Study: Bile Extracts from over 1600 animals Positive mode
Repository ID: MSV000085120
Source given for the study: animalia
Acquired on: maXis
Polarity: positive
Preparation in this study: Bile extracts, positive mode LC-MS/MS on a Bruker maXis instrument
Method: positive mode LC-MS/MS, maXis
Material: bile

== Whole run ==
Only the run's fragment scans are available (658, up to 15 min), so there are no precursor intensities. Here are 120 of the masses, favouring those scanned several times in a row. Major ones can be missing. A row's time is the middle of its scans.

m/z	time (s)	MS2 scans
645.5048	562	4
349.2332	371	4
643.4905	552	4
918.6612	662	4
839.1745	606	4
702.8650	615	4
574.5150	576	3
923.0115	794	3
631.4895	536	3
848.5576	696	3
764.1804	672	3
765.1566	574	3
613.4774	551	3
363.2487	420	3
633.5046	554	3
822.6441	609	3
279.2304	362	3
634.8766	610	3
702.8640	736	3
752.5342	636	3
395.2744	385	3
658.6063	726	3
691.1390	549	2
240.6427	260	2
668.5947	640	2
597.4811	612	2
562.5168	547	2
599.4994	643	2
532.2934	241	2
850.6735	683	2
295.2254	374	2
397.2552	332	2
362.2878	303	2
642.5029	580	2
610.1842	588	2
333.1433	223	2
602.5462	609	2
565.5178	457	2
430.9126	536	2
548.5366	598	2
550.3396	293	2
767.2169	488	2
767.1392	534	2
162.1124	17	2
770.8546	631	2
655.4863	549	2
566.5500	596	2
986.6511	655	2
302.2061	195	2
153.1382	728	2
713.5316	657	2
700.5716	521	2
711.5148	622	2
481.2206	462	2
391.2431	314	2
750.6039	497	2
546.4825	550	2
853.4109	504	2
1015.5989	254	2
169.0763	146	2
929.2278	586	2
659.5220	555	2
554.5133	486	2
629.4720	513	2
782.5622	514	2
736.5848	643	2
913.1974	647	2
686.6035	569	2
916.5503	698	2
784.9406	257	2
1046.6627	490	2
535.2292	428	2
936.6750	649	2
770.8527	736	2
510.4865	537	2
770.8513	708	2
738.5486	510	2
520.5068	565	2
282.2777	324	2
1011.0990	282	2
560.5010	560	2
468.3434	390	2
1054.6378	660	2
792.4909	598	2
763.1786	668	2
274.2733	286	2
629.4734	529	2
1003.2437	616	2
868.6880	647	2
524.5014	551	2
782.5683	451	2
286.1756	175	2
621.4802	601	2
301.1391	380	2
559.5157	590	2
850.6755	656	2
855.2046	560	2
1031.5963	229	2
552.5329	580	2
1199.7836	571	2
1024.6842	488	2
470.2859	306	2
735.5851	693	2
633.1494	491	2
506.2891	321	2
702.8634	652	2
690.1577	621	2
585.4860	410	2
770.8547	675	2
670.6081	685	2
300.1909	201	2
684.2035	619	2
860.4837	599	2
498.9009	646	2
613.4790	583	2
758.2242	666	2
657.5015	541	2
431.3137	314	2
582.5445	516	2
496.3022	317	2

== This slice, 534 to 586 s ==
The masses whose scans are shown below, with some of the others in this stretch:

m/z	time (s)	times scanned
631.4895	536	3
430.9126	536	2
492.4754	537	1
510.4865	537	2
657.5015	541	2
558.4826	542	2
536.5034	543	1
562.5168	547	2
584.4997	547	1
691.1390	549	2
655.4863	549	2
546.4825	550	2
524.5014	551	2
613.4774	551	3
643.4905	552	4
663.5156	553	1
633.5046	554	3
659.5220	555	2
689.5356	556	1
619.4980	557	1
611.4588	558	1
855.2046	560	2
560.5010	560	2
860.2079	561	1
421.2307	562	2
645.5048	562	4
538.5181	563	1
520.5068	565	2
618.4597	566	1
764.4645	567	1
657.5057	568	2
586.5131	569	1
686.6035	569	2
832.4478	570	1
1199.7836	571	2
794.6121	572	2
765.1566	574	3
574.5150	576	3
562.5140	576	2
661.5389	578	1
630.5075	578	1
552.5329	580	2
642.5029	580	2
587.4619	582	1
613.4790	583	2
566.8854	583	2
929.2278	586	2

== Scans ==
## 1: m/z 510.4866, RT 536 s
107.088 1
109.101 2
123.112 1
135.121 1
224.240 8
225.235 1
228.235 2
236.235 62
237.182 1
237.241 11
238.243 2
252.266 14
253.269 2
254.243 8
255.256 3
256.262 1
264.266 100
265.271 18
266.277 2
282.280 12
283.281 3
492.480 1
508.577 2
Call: Level 3: Cer 32:1;O2 | C32H63NO3 | [M+H]+.
Fragment ions: 282.280 = C18H36NO+ | 264.266 = C18H34N+ | 252.266 = C17H34N+ | 236.235 = C16H30N+

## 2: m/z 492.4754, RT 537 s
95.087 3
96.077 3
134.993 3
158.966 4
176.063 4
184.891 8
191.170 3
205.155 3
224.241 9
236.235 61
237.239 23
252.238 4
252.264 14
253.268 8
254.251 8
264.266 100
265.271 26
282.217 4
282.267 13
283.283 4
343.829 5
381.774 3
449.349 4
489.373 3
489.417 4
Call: Elutes with scan 1, and the two masses fit one molecule, C32H63NO3, as [M+H]+ there and [M+H-H2O]+ here. ceramide; Cer 32:1;O2; C32H63NO3; [M+H-H2O]+. Sum composition; the individual chains are not resolved.
Fragment ions: 264.266 = C18H34N+ | 236.235 = C16H30N+

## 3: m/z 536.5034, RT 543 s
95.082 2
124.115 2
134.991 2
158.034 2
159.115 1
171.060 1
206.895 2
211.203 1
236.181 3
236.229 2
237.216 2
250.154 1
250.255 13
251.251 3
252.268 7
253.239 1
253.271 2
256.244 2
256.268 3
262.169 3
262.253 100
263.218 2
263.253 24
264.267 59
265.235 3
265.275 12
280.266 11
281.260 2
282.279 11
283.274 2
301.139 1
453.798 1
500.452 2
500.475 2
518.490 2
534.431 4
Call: [M+H]+ of Cer 34:2;O2, C34H65NO3 (rule-based lipid annotation). Sum composition; the individual chains are not resolved.
Fragment ions: 282.279 = C18H36NO+ | 280.266 = C18H34NO+ | 264.267 = C18H34N+ | 262.253 = C18H32N+ | 252.268 = C17H34N+

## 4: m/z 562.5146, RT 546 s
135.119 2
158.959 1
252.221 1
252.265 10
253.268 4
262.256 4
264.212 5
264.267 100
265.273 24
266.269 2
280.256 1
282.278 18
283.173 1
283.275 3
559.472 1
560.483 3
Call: Lipid: Cer 18:1;O2/18:2 (C36H67NO3, [M+H]+). Double-bond positions are not determined.
Fragment ions: 282.278 = C18H36NO+ | 264.267 = C18H34N+

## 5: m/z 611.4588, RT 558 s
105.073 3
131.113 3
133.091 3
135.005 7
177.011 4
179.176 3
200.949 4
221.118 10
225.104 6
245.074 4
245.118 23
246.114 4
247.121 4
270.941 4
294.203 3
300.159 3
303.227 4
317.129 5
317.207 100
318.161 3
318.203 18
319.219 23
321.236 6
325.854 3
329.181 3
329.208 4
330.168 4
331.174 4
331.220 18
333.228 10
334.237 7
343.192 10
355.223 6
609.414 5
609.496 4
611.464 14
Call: Ion formula probably C37H64NaO5+.
Fragment ions: 611.464 = C37H64NaO5+ (precursor) | 355.223 = C21H32NaO3+ | 331.220 = C19H32NaO3+ | 321.236 = C18H34NaO3+ | 317.207 = C18H30NaO3+ | 245.118 = C15H17O3+ | 221.118 = C13H17O3+ | 135.005 = C5H4NaO3+

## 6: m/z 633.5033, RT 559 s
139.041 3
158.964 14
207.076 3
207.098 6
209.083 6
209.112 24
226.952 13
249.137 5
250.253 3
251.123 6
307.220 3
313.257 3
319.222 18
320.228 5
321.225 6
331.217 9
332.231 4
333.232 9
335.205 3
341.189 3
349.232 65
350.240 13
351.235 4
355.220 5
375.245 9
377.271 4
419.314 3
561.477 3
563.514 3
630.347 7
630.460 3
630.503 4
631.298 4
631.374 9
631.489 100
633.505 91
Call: Ranked ion formulas (unconfirmed): C34H69N2O8+, score 0.08. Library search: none.

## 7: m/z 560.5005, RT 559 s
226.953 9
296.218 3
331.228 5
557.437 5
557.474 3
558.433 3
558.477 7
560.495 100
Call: Likely inorganic or metal-containing ion. This scan alone may not settle the call.

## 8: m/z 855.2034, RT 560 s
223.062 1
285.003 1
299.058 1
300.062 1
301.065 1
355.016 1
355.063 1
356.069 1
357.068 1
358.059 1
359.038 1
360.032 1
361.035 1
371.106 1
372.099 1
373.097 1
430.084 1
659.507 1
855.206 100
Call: Ion formula probably C42H40NaO18+. This scan alone may not settle the call.
Fragment ions: 855.206 = C42H40NaO18+ (precursor) | 223.062 = C11H11O5+

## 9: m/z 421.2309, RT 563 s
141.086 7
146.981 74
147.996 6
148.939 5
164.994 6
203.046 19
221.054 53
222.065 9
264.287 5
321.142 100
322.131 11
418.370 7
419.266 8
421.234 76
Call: Likely formula C18H39O7P ([M+Na]+, ion C18H39NaO7P+). Class: Organic phosphoric acids and derivatives.
Candidates for C18H39O7P [M+Na]+, with the chance of each: Tri(butoxyethyl)phosphate, CCCCOCCOP(=O)(OCCOCCCC)OCCOCCCC (0.17) | not listed (0.83)
Fragment ions: 421.234 = C18H39NaO7P+ (precursor) | 321.142 = C12H27NaO6P+ | 221.054 = C6H15NaO5P+ | 146.981 = C2H5NaO4P+

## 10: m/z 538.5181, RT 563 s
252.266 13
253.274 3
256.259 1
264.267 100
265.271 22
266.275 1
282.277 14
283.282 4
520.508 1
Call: Fragments are those of a ceramide. Mass fits Cer 18:1;O2/16:0, C34H67NO3, as [M+H]+. Double-bond positions are not determined.
Fragment ions: 282.277 = C18H36NO+ | 264.267 = C18H34N+ | 252.266 = C17H34N+

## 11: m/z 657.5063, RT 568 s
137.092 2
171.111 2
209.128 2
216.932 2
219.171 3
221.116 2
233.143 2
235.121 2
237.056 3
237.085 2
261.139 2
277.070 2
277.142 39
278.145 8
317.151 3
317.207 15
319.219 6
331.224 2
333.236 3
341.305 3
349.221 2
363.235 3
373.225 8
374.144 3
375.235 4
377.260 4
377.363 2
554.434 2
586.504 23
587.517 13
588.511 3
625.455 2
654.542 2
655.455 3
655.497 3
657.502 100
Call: Ion formula probably C39H70NaO6+. This scan alone may not settle the call.

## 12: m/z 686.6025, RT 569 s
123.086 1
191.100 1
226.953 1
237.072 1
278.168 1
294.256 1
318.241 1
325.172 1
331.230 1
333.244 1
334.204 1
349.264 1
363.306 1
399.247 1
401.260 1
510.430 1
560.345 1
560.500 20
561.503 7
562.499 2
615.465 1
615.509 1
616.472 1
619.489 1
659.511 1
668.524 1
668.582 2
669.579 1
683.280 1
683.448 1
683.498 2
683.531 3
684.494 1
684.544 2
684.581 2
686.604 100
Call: Likely inorganic or metal-containing ion.

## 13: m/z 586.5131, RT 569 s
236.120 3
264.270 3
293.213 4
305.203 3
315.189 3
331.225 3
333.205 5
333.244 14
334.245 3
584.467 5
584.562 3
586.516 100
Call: Composition C36H69NNaO3+; not identified further. Another ion of the same compound would help confirm this.

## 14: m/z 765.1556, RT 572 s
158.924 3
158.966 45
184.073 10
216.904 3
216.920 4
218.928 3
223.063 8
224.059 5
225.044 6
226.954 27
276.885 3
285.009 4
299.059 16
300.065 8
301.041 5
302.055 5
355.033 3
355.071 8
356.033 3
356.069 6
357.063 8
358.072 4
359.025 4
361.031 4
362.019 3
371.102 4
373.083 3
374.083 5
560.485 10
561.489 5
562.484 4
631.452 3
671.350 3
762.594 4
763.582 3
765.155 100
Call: Likely siloxane background ion. This scan alone may not settle the call.

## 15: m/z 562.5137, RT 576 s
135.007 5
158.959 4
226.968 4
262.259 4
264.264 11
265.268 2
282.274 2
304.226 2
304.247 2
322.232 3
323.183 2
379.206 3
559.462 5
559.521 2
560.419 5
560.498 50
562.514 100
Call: Ion formula probably C36H68NO3+. This scan alone may not settle the call.

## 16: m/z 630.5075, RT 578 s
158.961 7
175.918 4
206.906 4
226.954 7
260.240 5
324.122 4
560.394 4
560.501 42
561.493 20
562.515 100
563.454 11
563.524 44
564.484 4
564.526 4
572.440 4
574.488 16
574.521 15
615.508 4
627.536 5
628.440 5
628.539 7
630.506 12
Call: Likely inorganic or metal-containing ion.

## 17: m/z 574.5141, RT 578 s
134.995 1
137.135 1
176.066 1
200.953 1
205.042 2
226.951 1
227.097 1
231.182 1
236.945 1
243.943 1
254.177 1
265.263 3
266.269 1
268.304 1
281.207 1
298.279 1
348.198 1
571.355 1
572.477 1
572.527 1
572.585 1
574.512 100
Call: Composition C35H69NNaO3+; not identified further. Another ion of the same compound would help confirm this.

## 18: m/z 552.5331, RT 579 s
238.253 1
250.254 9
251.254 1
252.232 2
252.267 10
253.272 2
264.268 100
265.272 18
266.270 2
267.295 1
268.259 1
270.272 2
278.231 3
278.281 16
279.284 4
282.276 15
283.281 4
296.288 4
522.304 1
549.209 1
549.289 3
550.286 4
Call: ceramide; Cer 18:1;O2/17:0; C35H69NO3; [M+H]+. Double-bond positions are not determined.
Fragment ions: 282.276 = C18H36NO+ | 278.281 = C19H36N+ | 264.268 = C18H34N+ | 252.267 = C17H34N+ | 250.254 = C17H32N+

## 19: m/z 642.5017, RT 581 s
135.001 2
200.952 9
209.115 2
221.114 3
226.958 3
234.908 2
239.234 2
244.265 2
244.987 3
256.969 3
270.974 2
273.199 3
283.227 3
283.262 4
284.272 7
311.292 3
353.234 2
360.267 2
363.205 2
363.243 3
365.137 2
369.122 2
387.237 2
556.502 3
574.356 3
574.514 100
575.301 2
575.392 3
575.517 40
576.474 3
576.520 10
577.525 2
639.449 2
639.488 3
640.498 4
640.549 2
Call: Likely inorganic or metal-containing ion.

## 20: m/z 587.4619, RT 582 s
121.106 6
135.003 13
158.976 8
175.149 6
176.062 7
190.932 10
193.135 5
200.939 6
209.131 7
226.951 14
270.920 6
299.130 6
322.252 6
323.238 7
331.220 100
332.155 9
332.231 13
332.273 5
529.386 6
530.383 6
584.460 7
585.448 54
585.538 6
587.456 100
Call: Ranked ion formulas (unconfirmed): C32H63N2O7+, score 0.12. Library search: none.

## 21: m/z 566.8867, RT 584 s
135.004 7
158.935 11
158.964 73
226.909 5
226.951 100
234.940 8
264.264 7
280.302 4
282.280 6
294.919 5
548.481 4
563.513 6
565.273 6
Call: Likely salt cluster ion.

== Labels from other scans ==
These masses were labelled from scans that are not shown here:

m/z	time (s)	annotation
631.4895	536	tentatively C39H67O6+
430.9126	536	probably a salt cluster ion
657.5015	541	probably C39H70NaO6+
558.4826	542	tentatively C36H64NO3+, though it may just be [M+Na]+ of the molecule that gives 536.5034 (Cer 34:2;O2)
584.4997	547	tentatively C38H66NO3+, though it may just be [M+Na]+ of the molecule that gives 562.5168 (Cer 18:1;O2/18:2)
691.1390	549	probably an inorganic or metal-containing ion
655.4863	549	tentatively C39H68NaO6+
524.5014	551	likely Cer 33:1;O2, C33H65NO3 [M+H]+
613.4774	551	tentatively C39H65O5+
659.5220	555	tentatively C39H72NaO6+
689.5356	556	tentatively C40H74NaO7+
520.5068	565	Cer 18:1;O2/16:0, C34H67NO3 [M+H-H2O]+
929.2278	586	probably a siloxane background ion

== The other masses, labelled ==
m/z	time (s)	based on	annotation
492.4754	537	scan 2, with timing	probably [M+H-H2O]+ of the molecule that gives 510.4865 (Cer 32:1;O2)
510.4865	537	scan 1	Cer 32:1;O2, C32H63NO3 [M+H]+
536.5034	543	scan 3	Cer 34:2;O2, C34H65NO3 [M+H]+
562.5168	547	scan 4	Cer 18:1;O2/18:2, C36H67NO3 [M+H]+
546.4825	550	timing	probably [M+Na]+ of the molecule that gives 524.5014 (likely Cer 33:1;O2)
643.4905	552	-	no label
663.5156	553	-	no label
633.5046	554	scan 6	no label
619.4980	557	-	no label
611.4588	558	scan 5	tentatively C37H64NaO5+
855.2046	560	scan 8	tentatively C42H40NaO18+
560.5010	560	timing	probably [M+Na]+ of the molecule that gives 538.5181 (Cer 18:1;O2/16:0)
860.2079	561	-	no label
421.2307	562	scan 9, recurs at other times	probably C18H39O7P [M+Na]+ (perhaps background, or a peak's tail)
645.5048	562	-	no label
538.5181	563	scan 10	Cer 18:1;O2/16:0, C34H67NO3 [M+H]+
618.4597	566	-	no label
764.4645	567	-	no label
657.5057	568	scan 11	tentatively C39H70NaO6+
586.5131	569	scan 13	probably C36H69NNaO3+
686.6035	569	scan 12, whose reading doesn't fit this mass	no label
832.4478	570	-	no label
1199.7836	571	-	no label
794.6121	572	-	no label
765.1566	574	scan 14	probably a siloxane background ion
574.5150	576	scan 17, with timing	probably [M+Na]+ of the molecule that gives 552.5329 (Cer 18:1;O2/17:0)
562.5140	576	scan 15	tentatively C36H68NO3+
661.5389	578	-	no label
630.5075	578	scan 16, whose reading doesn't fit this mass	no label
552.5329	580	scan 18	Cer 18:1;O2/17:0, C35H69NO3 [M+H]+
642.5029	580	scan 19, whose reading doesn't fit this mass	no label
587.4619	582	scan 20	no label
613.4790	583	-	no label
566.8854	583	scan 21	probably a salt cluster ion

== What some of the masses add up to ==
- At 537 s, 2 masses probably come from one molecule, Cer 32:1;O2 (C32H63NO3): 510.4865 [M+H]+ and 492.4754 [M+H-H2O]+.
- At 551 s, 2 masses probably come from one molecule, likely Cer 33:1;O2 (C33H65NO3): 524.5014 [M+H]+ and 546.4825 [M+Na]+.
- At 563 s, 2 masses probably come from one molecule, Cer 18:1;O2/16:0 (C34H67NO3): 538.5181 [M+H]+ and 560.5010 [M+Na]+.
- At 580 s, 2 masses probably come from one molecule, Cer 18:1;O2/17:0 (C35H69NO3): 552.5329 [M+H]+ and 574.5150 [M+Na]+.